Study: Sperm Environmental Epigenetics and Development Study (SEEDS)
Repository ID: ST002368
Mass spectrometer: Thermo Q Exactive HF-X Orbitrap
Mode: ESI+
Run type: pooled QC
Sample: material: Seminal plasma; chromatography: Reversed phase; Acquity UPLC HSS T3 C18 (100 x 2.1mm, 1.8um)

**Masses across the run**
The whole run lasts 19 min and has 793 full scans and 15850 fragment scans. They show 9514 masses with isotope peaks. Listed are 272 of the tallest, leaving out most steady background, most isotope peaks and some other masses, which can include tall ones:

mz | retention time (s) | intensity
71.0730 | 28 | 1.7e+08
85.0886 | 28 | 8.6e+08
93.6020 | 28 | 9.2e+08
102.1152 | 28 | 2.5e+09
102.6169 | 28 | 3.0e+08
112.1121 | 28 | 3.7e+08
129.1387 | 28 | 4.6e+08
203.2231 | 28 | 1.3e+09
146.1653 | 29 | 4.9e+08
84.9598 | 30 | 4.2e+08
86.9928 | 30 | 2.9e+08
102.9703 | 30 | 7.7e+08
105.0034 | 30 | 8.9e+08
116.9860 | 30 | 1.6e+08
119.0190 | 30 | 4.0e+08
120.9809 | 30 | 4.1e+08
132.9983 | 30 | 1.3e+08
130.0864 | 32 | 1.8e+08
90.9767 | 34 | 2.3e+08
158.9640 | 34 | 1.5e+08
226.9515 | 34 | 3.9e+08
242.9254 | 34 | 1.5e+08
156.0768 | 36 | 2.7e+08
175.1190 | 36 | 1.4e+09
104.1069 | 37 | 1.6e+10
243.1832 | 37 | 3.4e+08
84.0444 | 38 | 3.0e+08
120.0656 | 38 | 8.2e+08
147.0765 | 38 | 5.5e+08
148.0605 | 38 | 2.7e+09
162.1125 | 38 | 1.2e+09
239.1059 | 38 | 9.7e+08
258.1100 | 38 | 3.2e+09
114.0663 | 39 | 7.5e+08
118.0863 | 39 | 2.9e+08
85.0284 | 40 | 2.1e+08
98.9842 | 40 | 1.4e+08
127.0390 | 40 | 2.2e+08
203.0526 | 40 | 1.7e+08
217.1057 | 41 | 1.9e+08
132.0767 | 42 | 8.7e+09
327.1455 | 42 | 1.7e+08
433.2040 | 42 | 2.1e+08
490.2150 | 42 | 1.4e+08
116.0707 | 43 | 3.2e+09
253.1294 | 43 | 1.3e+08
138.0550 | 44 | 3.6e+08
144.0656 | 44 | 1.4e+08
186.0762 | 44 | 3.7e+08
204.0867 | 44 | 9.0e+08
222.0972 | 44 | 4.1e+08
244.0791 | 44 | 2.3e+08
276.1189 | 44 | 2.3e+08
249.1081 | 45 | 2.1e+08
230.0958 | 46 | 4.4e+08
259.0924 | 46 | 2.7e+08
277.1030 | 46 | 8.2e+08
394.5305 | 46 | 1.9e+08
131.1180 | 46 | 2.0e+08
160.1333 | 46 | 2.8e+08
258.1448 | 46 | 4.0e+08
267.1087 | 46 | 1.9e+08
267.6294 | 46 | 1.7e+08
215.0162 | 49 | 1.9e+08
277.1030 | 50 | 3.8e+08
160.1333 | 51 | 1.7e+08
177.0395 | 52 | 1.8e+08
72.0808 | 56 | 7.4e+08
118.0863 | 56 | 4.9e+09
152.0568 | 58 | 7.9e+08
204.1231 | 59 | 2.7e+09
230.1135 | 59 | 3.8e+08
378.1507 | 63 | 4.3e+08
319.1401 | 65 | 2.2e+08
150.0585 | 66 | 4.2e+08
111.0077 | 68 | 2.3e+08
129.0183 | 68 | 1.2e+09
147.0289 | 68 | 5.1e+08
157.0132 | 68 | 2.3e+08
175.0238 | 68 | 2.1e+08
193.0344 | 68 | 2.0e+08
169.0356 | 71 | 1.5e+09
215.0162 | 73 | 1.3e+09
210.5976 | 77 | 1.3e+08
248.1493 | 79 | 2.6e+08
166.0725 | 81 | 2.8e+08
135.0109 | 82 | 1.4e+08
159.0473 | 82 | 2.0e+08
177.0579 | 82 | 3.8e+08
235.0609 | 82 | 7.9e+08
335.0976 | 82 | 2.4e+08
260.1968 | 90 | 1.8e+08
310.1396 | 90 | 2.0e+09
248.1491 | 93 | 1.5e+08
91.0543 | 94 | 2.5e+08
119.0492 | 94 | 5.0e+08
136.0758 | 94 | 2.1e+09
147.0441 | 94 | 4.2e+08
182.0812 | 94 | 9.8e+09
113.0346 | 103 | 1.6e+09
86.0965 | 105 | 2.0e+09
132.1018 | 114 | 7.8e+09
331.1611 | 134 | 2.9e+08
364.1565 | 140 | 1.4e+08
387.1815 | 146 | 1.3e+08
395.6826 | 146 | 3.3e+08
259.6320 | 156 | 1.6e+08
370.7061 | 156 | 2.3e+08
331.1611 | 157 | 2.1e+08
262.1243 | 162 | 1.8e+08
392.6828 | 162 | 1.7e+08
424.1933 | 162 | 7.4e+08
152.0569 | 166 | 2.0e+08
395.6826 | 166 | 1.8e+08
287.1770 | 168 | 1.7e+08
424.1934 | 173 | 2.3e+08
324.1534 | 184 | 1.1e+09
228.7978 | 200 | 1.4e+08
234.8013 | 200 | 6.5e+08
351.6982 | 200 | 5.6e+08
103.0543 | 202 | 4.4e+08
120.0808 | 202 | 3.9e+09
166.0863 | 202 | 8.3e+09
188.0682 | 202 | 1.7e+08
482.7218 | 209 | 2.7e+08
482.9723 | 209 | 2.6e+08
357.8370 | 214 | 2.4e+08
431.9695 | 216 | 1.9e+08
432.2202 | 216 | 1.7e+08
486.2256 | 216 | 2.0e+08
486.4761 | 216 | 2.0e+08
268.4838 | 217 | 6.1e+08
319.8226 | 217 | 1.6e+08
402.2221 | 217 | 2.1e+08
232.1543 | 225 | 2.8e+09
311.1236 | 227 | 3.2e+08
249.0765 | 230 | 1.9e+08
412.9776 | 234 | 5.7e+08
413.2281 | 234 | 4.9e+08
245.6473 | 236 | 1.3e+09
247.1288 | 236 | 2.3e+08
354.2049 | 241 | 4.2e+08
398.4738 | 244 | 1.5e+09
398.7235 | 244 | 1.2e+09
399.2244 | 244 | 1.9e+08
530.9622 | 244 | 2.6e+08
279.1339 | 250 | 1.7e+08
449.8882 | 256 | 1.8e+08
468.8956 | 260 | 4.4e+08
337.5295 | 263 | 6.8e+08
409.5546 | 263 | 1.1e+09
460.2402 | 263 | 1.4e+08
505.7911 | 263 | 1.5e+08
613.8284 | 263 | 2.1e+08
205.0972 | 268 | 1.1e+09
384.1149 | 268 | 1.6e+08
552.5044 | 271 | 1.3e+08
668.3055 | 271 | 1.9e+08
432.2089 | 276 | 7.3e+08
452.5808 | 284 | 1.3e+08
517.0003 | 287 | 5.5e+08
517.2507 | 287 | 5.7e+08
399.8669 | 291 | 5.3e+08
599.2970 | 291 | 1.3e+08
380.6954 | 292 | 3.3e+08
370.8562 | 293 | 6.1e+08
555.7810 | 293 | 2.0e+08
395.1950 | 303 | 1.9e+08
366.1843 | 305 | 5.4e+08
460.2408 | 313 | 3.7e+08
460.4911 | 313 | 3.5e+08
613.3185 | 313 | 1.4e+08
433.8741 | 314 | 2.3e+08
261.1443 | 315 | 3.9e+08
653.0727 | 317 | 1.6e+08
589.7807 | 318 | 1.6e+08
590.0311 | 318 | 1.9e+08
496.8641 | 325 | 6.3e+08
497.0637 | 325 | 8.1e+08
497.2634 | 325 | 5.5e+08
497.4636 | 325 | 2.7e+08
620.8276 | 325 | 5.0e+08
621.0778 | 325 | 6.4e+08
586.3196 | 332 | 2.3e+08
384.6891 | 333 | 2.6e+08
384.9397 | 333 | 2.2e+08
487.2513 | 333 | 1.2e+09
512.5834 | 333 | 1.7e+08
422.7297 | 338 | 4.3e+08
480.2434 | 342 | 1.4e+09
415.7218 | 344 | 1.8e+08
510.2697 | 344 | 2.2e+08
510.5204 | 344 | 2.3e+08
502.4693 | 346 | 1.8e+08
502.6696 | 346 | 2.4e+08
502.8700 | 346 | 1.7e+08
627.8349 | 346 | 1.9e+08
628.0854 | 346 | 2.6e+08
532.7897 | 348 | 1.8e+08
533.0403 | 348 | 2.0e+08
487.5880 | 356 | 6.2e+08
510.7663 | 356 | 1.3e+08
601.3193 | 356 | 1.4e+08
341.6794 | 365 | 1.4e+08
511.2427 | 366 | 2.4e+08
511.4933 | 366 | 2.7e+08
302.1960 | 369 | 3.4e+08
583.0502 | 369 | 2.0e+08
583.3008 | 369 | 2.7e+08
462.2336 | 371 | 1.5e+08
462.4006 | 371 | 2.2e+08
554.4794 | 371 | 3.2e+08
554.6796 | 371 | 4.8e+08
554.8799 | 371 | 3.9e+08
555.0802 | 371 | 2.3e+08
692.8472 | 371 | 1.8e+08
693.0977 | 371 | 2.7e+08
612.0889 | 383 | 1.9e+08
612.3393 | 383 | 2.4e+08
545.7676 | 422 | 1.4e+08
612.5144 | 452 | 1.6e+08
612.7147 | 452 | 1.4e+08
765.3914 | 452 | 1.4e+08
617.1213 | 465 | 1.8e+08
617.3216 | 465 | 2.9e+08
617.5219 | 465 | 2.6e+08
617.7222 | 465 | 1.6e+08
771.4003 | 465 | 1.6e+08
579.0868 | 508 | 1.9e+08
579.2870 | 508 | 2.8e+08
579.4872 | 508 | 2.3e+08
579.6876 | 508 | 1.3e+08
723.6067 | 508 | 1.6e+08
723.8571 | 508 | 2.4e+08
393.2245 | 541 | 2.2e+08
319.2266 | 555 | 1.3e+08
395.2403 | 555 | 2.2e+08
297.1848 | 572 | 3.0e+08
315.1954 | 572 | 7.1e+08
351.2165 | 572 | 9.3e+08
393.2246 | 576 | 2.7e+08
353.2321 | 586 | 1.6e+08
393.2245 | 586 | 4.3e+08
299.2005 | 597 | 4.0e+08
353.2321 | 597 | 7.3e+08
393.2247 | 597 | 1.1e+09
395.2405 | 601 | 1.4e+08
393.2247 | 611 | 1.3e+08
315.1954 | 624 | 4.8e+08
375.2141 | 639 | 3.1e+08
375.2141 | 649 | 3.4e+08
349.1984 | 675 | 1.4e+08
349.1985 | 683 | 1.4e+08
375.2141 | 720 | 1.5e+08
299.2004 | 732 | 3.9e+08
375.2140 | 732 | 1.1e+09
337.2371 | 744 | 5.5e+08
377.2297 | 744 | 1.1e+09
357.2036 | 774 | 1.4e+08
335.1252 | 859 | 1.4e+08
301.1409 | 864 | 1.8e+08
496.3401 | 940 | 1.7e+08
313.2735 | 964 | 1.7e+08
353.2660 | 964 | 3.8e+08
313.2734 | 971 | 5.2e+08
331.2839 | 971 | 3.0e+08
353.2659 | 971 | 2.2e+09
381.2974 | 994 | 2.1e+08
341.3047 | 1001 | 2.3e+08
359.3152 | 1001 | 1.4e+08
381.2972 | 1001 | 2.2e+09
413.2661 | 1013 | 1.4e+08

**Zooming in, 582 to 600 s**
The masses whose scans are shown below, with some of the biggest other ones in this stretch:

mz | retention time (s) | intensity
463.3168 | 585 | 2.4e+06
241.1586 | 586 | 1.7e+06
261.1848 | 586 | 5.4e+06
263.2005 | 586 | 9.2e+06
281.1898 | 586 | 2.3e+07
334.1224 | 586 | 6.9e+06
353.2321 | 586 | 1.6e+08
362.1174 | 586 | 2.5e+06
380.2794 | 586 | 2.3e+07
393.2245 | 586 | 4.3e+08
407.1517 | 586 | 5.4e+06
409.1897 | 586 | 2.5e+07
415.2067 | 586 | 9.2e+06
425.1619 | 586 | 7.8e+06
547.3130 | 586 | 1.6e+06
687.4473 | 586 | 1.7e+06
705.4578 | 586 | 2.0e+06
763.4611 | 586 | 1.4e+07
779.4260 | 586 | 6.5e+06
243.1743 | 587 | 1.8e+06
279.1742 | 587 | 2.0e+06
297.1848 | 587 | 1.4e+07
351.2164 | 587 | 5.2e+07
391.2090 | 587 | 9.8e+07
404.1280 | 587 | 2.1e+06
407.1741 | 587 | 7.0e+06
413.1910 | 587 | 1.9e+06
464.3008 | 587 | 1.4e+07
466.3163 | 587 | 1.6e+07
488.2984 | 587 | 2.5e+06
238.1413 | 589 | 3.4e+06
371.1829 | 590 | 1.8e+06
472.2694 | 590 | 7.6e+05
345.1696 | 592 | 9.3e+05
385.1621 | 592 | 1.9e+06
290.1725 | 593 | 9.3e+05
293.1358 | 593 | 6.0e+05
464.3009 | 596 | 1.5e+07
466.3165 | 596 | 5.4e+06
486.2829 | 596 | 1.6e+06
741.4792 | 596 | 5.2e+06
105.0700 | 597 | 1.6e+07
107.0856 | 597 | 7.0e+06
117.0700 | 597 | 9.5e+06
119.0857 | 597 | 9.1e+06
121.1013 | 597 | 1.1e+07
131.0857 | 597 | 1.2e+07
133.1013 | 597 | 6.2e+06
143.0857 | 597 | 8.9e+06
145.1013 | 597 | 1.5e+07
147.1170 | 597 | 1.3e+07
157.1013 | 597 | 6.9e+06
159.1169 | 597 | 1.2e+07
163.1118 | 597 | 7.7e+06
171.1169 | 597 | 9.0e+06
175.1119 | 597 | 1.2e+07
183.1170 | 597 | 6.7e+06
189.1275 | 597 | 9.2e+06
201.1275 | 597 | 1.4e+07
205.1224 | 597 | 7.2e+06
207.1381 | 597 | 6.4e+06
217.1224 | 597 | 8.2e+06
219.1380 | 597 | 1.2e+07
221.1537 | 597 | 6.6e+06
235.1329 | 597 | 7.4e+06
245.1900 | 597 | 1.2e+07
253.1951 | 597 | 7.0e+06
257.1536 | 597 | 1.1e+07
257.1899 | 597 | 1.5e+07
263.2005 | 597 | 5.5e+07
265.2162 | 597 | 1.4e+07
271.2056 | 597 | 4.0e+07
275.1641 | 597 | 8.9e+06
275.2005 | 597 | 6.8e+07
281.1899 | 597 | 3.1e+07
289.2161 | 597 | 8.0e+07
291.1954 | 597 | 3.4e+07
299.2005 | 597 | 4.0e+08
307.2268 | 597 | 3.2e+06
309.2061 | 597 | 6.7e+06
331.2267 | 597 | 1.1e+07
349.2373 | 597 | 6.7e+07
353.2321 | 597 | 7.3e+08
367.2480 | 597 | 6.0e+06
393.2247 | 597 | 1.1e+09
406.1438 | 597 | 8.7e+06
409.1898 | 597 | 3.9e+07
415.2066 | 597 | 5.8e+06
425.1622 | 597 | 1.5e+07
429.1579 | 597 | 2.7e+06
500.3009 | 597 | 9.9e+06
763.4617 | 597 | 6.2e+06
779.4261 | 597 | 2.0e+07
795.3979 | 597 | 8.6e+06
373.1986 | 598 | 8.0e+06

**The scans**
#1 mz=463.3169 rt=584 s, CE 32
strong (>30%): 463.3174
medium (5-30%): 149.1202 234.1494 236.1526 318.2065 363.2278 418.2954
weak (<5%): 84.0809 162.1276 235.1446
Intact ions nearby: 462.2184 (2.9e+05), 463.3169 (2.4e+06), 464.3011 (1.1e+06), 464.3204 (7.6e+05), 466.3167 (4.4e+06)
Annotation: Ion formula probably C26H43N2O5+. Confidence 0.63.
Fragment ions: 84.0809 = C5H10N+ | 149.1202 = C10H15N+• | 162.1276 = C11H16N+ | 234.1494 = C14H20NO2+ | 235.1446 = C13H19N2O2+ | 236.1526 = C13H20N2O2+• | 318.2065 = C19H28NO3+ | 363.2278 = C20H31N2O4+ | 418.2954 = C25H40NO4+ loss of CH3NO | 463.3174 = C26H43N2O5+ precursor

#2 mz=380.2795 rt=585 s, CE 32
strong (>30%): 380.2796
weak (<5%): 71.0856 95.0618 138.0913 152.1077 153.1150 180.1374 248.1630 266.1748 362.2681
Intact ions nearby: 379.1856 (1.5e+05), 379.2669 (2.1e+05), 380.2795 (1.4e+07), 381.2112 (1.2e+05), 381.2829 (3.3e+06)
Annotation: The ion is C22H38NO4+. Confidence 0.99.
Fragment ions: 71.0856 = C5H11+ | 138.0913 = C8H12NO+ | 152.1077 = C9H14NO+ | 266.1748 = C15H24NO3+ | 362.2681 = C22H36NO3+ loss of H2O | 380.2796 = C22H38NO4+ precursor

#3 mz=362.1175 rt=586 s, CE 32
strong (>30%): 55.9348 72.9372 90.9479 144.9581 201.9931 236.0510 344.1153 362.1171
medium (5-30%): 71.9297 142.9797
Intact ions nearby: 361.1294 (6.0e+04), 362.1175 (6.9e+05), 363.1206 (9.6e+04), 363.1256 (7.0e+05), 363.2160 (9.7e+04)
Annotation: Likely iron adduct ion: FeC18H26O4+. Confidence 0.87.

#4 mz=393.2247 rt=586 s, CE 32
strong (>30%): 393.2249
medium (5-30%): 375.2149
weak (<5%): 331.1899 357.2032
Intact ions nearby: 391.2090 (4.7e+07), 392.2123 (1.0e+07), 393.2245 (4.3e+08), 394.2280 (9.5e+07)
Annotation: Likely formula C20H34O6 ([M+Na]+, ion C20H34NaO6+). Confidence 0.71.
Chance of each structure for C20H34O6 [M+Na]+: 6-keto-PGF1a, CCCCCC(O)C=CC1C(O)CC(O)C1CC(=O)CCCCC(=O)O: 30% | not listed: 70%
Fragment ions: 375.2149 = C20H32NaO5+ loss of H2O | 393.2249 = C20H34NaO6+ precursor

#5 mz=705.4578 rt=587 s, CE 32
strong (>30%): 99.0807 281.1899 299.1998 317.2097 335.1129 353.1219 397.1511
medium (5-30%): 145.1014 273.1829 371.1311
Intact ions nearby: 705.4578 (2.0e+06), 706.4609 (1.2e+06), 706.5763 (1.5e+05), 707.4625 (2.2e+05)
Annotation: Ion formula probably C40H65O10+.

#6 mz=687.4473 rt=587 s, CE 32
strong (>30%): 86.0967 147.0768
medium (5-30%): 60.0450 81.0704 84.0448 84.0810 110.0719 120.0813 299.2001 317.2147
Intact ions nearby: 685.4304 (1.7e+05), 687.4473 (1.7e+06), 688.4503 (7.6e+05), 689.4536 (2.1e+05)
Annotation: By mass alone: 147.0768 C5H11N2O3+, 120.0813 C8H10N+, 86.0967 C5H12N+, 84.0810 C5H10N+, 84.0448 C4H6NO+, 81.0704 C6H9+, 60.0450 C2H6NO+.

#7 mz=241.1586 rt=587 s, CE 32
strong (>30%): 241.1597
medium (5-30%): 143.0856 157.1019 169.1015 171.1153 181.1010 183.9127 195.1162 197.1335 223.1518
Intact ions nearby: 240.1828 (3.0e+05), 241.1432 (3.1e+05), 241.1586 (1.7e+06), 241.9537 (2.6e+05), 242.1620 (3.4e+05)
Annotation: The ion is C17H21O+. Confidence 0.99.
Fragment ions: 143.0856 = C11H11+ loss of C6H10O | 157.1019 = C12H13+ loss of C5H8O | 169.1015 = C13H13+ loss of C4H8O | 181.1010 = C14H13+ loss of C3H8O | 195.1162 = C15H15+ loss of C2H6O | 197.1335 = C15H17+ loss of C2H4O | 241.1597 = C17H21O+ precursor

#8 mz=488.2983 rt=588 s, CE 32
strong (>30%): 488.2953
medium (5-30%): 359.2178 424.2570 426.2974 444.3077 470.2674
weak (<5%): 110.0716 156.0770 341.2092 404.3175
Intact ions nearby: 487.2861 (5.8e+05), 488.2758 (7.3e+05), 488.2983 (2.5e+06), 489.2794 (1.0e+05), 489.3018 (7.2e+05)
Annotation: Losses from the precursor: CO2 to 444.3077. By mass alone: 156.0770 C6H10N3O2+, 110.0716 C5H8N3+.

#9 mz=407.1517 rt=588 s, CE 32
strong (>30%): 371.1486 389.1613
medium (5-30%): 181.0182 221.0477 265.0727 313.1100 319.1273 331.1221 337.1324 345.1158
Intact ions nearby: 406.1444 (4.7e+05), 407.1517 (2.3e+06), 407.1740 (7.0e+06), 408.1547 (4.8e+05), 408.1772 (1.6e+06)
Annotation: Reads as metal adduct ion. Confidence 0.55. The spectrum may be mixed.

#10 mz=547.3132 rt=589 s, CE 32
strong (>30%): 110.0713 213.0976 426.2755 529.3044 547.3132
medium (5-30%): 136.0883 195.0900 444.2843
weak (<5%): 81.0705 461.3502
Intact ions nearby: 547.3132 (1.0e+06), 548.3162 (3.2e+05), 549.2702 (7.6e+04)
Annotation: Likely formula C28H42N4O7 ([M+H]+, ion C28H43N4O7+). A better scan would help confirm this. Confidence 0.78.
Fragment ions: 81.0705 = C6H9+ | 110.0713 = C5H8N3+ | 136.0883 = C9H12O+• | 195.0900 = C10H13NO3+• | 426.2755 = C25H36N3O3+ | 444.2843 = C22H40N2O7+• | 547.3132 = C28H43N4O7+ precursor

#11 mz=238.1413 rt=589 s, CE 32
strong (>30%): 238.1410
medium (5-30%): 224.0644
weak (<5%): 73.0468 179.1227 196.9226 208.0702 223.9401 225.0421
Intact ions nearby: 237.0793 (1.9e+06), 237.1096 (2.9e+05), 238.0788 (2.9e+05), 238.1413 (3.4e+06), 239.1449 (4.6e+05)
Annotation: The ion is C11H21NNaO3+. This ion alone may not settle the call.

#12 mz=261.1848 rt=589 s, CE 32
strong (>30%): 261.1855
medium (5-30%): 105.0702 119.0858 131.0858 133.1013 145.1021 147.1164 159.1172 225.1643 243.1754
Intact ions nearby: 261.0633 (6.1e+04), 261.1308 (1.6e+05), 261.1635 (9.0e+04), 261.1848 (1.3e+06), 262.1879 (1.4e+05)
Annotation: Tentatively the lipid FA 17:4;O (C17H26O3, [M+H-H2O]+). Confidence 0.51.
Fragment ions: 105.0702 = C8H9+ | 119.0858 = C9H11+ | 131.0858 = C10H11+ | 133.1013 = C10H13+ | 145.1021 = C11H13+ | 147.1164 = C11H15+ | 159.1172 = C12H15+ | 225.1643 = C17H21+ loss of 2 H2O | 243.1754 = C17H23O+ loss of H2O | 261.1855 = C17H25O2+ precursor

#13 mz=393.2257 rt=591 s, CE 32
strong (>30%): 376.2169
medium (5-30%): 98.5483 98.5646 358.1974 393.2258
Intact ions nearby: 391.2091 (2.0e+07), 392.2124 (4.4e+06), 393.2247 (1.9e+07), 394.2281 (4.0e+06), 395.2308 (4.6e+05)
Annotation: Ion formula probably C20H34NaO6+. A better scan would help confirm this. Much of the strong signal is not assigned to this ion.

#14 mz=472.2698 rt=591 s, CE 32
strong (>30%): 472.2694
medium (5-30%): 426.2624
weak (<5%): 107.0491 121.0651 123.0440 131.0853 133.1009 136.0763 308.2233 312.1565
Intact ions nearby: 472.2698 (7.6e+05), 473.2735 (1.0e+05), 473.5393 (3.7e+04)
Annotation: Likely formula C27H37NO6 ([M+H]+, ion C27H38NO6+). Confidence 0.98. Class: Carboxylic acids and derivatives.
Fragment ions: 107.0491 = C7H7O+ | 121.0651 = C8H9O+ | 123.0440 = C7H7O2+ | 131.0853 = C10H11+ | 133.1009 = C10H13+ | 136.0763 = C8H10NO+ | 308.2233 = C18H30NO3+ | 312.1565 = C16H24O6+• | 472.2694 = C27H38NO6+ precursor

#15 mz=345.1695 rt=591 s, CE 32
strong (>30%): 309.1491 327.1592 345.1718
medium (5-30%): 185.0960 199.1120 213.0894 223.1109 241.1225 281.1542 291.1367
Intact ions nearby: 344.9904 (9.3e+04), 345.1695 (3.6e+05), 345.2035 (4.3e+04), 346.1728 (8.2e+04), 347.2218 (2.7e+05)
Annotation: The ion is C20H25O5+. Confidence 1.00.
Fragment ions: 185.0960 = C13H13O+ | 199.1120 = C14H15O+ | 241.1225 = C16H17O2+ | 281.1542 = C19H21O2+ loss of CH2O2 + H2O | 309.1491 = C20H21O3+ loss of 2 H2O | 327.1592 = C20H23O4+ loss of H2O | 345.1718 = C20H25O5+ precursor

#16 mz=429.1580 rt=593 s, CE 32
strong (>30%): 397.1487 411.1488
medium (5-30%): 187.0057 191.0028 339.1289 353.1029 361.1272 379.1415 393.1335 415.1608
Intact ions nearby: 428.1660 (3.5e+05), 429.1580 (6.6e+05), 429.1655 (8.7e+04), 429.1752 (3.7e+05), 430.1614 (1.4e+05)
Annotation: Losses from the precursor: H2O to 411.1488.

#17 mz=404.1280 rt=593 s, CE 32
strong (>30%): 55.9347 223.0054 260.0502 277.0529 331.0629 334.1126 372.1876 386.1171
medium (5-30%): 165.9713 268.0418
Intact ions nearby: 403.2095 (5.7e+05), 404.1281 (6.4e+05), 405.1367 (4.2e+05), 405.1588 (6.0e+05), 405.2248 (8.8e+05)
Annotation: Likely iron adduct ion: FeC17H31NO4Cl+. Confidence 0.81.

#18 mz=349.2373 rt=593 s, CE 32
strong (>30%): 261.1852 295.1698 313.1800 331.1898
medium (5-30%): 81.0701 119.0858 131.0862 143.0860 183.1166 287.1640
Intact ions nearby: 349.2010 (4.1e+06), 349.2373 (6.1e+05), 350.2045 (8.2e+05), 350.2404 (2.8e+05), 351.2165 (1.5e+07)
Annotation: Ion formula probably C21H33O4+. Confidence 0.76. The spectrum may be mixed.
Fragment ions: 81.0701 = C6H9+ | 119.0858 = C9H11+ | 131.0862 = C10H11+ | 143.0860 = C11H11+ | 183.1166 = C14H15+ | 261.1852 = C17H25O2+ loss of C4H8O2 | 287.1640 = C18H23O3+

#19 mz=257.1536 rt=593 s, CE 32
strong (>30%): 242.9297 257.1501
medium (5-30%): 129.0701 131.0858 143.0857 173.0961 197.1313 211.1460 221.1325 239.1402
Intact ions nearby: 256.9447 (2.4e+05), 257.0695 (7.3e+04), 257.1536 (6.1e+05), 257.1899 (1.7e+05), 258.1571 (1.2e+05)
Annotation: Losses from the precursor: 2 H2O to 221.1325. By mass alone: 143.0857 C11H11+, 131.0858 C10H11+, 129.0701 C10H9+.

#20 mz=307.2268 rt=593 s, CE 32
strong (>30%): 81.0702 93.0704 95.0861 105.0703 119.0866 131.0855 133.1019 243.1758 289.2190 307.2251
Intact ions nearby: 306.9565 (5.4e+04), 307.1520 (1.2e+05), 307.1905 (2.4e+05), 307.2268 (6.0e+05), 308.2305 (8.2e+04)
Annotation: The ion is C19H31O3+. Confidence 1.00.
Fragment ions: 81.0702 = C6H9+ | 93.0704 = C7H9+ | 95.0861 = C7H11+ | 105.0703 = C8H9+ | 119.0866 = C9H11+ | 131.0855 = C10H11+ | 133.1019 = C10H13+ | 307.2251 = C19H31O3+ precursor

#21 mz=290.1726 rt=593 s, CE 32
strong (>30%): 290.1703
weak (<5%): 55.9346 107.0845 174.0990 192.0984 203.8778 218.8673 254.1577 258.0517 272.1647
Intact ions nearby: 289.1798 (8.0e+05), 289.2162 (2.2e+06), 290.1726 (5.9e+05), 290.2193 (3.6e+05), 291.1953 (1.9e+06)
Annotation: Unassigned. The spectrum may be mixed.

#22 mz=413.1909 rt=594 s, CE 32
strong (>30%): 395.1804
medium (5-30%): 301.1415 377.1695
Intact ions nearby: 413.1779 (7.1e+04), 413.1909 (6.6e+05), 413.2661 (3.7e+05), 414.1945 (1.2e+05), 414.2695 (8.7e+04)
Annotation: Losses from the precursor: H2O to 395.1804, 2 H2O to 377.1695.

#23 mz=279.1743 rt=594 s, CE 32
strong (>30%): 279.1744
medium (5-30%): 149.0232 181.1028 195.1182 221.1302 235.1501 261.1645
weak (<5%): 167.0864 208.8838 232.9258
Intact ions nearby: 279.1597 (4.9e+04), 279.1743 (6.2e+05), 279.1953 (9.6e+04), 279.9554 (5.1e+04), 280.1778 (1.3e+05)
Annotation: The ion is C20H23O+. A better scan would help confirm this.

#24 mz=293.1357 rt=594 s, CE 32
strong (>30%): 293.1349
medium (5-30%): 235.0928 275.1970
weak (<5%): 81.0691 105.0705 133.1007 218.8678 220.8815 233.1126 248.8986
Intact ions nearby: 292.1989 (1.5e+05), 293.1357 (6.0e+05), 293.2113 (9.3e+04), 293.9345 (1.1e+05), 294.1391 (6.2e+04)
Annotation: Reads as inorganic or metal-containing ion. A better scan would help confirm this. Confidence 0.78.

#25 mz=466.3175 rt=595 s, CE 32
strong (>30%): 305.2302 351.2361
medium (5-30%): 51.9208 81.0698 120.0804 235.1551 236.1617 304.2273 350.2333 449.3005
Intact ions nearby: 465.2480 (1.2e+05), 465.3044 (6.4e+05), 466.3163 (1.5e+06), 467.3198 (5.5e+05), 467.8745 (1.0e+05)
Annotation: The ion is C26H44NO6+. A better scan would help confirm this.

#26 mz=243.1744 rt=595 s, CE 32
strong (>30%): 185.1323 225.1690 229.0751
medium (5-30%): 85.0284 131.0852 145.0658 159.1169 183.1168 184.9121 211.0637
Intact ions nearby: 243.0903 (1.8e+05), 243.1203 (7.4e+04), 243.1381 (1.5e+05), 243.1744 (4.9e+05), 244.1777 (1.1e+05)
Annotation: Comes out with scan 12, and together they fit one molecule, C17H26O3, as [M+H-H2O]+ there and [M+H-2H2O]+ here. Without that clue: By mass alone: 159.1169 C12H15+, 131.0852 C10H11+.

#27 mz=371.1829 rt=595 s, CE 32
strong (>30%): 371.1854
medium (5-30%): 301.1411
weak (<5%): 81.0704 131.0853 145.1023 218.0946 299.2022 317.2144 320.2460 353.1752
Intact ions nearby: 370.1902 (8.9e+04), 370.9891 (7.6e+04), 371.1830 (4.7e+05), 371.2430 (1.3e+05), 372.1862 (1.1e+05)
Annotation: Ion formula probably C20H28NaO5+. Confidence 0.58.
Fragment ions: 81.0704 = C6H9+ | 131.0853 = C10H11+ | 301.1411 = C16H22NaO4+ loss of C4H6O | 371.1854 = C20H28NaO5+ precursor

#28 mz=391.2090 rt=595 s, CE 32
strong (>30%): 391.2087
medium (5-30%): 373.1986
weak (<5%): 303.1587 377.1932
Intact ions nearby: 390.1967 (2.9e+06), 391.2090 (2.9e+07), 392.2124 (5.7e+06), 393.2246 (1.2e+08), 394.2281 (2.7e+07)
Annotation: Likely formula C20H32O6 ([M+Na]+, ion C20H32NaO6+). Confidence 0.76.
Fragment ions: 303.1587 = C18H23O4+ | 373.1986 = C20H30NaO5+ loss of H2O | 377.1932 = C19H30NaO6+ loss of CH2 | 391.2087 = C20H32NaO6+ precursor

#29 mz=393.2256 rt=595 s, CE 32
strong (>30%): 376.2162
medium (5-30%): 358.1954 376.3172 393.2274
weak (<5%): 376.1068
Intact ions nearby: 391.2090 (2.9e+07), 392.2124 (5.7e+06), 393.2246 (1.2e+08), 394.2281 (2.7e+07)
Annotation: The ion is C20H34NaO6+. A better scan would help confirm this. Much of the strong signal is not assigned to this ion.

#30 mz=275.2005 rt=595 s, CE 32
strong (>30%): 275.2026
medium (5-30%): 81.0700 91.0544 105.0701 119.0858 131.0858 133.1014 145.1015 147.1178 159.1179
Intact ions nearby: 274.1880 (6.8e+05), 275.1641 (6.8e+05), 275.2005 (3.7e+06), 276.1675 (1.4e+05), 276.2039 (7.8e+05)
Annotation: By mass alone: 145.1015 C11H13+, 133.1014 C10H13+, 131.0858 C10H11+, 119.0858 C9H11+, 105.0701 C8H9+, 91.0544 C7H7+, 81.0700 C6H9+.

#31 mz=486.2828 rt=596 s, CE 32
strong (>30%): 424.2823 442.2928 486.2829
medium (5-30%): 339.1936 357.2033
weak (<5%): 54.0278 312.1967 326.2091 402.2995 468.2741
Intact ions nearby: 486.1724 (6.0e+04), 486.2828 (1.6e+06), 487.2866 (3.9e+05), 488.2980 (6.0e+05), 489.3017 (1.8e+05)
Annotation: Likely formula C26H41NO6 ([M+Na]+, ion C26H41NNaO6+). Confidence 0.83.
Fragment ions: 312.1967 = C20H26NO2+ | 326.2091 = C19H29NNaO2+ | 339.1936 = C20H28NaO3+ | 357.2033 = C20H30NaO4+ | 424.2823 = C25H39NNaO3+ loss of CH2O3 | 442.2928 = C25H41NNaO4+ loss of CO2 | 468.2741 = C26H39NNaO5+ loss of H2O | 486.2829 = C26H41NNaO6+ precursor

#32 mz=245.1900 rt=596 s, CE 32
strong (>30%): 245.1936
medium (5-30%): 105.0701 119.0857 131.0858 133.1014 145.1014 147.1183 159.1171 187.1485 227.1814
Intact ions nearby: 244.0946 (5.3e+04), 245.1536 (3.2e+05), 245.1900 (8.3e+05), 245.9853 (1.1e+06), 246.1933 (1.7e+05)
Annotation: By mass alone: 159.1171 C12H15+, 145.1014 C11H13+, 133.1014 C10H13+, 131.0858 C10H11+, 119.0857 C9H11+, 105.0701 C8H9+.

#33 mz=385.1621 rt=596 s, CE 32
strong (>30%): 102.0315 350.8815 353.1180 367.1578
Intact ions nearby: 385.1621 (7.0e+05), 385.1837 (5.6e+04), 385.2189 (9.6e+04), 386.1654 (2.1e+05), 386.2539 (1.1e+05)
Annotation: Ion formula probably C20H26NaO6+. A better scan would help confirm this.

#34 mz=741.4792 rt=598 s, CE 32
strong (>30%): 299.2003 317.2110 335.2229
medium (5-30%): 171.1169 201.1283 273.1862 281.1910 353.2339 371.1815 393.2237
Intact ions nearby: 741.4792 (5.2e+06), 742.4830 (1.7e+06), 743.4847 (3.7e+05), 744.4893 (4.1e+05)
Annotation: Ion formula probably C40H69O12+. Confidence 0.78.
Chance of each structure for C20H34O6 [2M+H]+: 19R-Hydroxy-PGE1, CC(O)CCCC(O)C=CC1C(O)CC(=O)C1CCCCCCC(=O)O: 12% | not listed: 88%
Fragment ions: 171.1169 = C13H15+ | 201.1283 = C14H17O+ | 281.1910 = C20H25O+ | 299.2003 = C20H27O2+ | 317.2110 = C20H29O3+ | 335.2229 = C20H31O4+

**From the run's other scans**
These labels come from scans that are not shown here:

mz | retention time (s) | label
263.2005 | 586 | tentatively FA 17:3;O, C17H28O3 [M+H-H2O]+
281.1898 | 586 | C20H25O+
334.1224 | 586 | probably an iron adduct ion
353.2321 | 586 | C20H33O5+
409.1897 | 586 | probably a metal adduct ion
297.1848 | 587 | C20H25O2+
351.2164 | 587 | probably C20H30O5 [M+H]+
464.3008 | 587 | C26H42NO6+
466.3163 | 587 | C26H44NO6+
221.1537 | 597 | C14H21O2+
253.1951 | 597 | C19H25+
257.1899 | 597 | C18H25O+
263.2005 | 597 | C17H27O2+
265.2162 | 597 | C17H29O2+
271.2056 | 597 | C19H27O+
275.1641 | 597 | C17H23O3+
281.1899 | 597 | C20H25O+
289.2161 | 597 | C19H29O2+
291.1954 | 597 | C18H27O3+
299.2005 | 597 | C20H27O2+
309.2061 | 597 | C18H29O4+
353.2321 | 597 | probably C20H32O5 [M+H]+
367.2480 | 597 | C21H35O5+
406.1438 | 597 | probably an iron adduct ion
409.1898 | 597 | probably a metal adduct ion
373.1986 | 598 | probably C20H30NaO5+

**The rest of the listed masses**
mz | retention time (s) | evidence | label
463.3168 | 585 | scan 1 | tentatively C26H43N2O5+
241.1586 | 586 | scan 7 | C17H21O+
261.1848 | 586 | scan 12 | tentatively FA 17:4;O, C17H26O3 [M+H-H2O]+
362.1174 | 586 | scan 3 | probably an iron adduct ion
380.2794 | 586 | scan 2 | C22H38NO4+
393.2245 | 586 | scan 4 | probably C20H34O6 [M+Na]+
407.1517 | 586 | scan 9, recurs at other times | probably a metal adduct ion (perhaps background, or a peak's tail)
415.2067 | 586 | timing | probably [M+2Na-H]+ of the molecule that gives 393.2245 (C20H34O6)
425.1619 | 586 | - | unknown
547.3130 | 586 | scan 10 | probably C28H42N4O7 [M+H]+
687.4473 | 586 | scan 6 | unknown
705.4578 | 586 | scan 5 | tentatively C40H65O10+
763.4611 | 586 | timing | probably [2M+Na]+ of the molecule that gives 393.2245 (C20H34O6)
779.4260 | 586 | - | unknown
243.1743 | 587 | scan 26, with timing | probably [M+H-2H2O]+ of the molecule that gives 261.1848 (tentatively FA 17:4;O)
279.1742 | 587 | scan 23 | probably C20H23O+
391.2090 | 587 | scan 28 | probably C20H32O6 [M+Na]+
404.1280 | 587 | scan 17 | probably an iron adduct ion
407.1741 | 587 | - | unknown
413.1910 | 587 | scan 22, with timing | probably [M+2Na-H]+ of the molecule that gives 391.2090 (C20H32O6)
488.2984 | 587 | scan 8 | unknown
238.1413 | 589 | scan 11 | probably C11H21NNaO3+
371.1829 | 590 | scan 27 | tentatively C20H28NaO5+
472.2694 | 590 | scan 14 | probably C27H37NO6 [M+H]+
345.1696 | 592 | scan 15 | C20H25O5+
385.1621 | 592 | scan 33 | tentatively C20H26NaO6+
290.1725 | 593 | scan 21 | unknown
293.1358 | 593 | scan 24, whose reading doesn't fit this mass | unknown
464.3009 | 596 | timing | probably [M+H]+ of the molecule that gives 486.2829 (C26H41NO6)
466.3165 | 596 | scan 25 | probably C26H44NO6+
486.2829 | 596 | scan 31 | probably C26H41NO6 [M+Na]+
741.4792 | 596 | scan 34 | tentatively C40H69O12+
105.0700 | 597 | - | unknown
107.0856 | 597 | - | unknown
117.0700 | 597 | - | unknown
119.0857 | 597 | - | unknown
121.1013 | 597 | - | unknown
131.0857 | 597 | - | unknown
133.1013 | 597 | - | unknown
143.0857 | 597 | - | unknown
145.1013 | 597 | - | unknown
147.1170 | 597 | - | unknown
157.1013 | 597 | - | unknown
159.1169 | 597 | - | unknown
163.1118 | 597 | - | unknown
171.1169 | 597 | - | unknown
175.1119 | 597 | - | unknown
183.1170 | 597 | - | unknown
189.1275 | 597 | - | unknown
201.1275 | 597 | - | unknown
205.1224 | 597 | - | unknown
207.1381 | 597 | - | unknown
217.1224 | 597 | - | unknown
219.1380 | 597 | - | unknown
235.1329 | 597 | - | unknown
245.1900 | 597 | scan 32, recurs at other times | unknown (perhaps background, or a peak's tail)
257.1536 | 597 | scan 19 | unknown
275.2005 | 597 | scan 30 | unknown
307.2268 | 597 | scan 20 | C19H31O3+
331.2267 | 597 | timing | probably [M+H-2H2O]+ of the molecule that gives 367.2480 (C21H34O5)
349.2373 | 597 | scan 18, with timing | probably [M+H-H2O]+ of the molecule that gives 367.2480 (C21H34O5)
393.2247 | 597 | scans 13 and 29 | tentatively C20H34NaO6+ (the spectrum may be mixed), which with 415.2066 and 763.4617 fits [M+Na]+ of C20H34O6
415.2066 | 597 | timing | probably [M+2Na-H]+ of the molecule that gives 393.2247 (tentatively C20H34O6)
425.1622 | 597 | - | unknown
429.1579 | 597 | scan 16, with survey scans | probably an isotope peak of 427.1625
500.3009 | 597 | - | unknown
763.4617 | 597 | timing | probably [2M+Na]+ of the molecule that gives 393.2247 (tentatively C20H34O6)
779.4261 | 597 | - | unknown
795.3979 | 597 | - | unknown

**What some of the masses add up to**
- At 586 s, 2 masses probably come from one molecule, tentatively FA 17:4;O (C17H26O3): 261.1848 [M+H-H2O]+ and 243.1743 [M+H-2H2O]+.
- At 586 s, 3 masses probably come from one molecule, C20H34O6: 393.2245 [M+Na]+, 415.2067 [M+2Na-H]+ and 763.4611 [2M+Na]+.
- At 587 s, 2 masses probably come from one molecule, C20H32O6: 391.2090 [M+Na]+ and 413.1910 [M+2Na-H]+.
- At 596 s, 2 masses probably come from one molecule, C26H41NO6: 486.2829 [M+Na]+ and 464.3009 [M+H]+.
- At 597 s, 3 masses probably come from one molecule, C20H34O6: 393.2247 [M+Na]+, 415.2066 [M+2Na-H]+ and 763.4617 [2M+Na]+.
- At 597 s, 3 masses probably come from one molecule, C21H34O5: 367.2480 [M+H]+, 349.2373 [M+H-H2O]+ and 331.2267 [M+H-2H2O]+.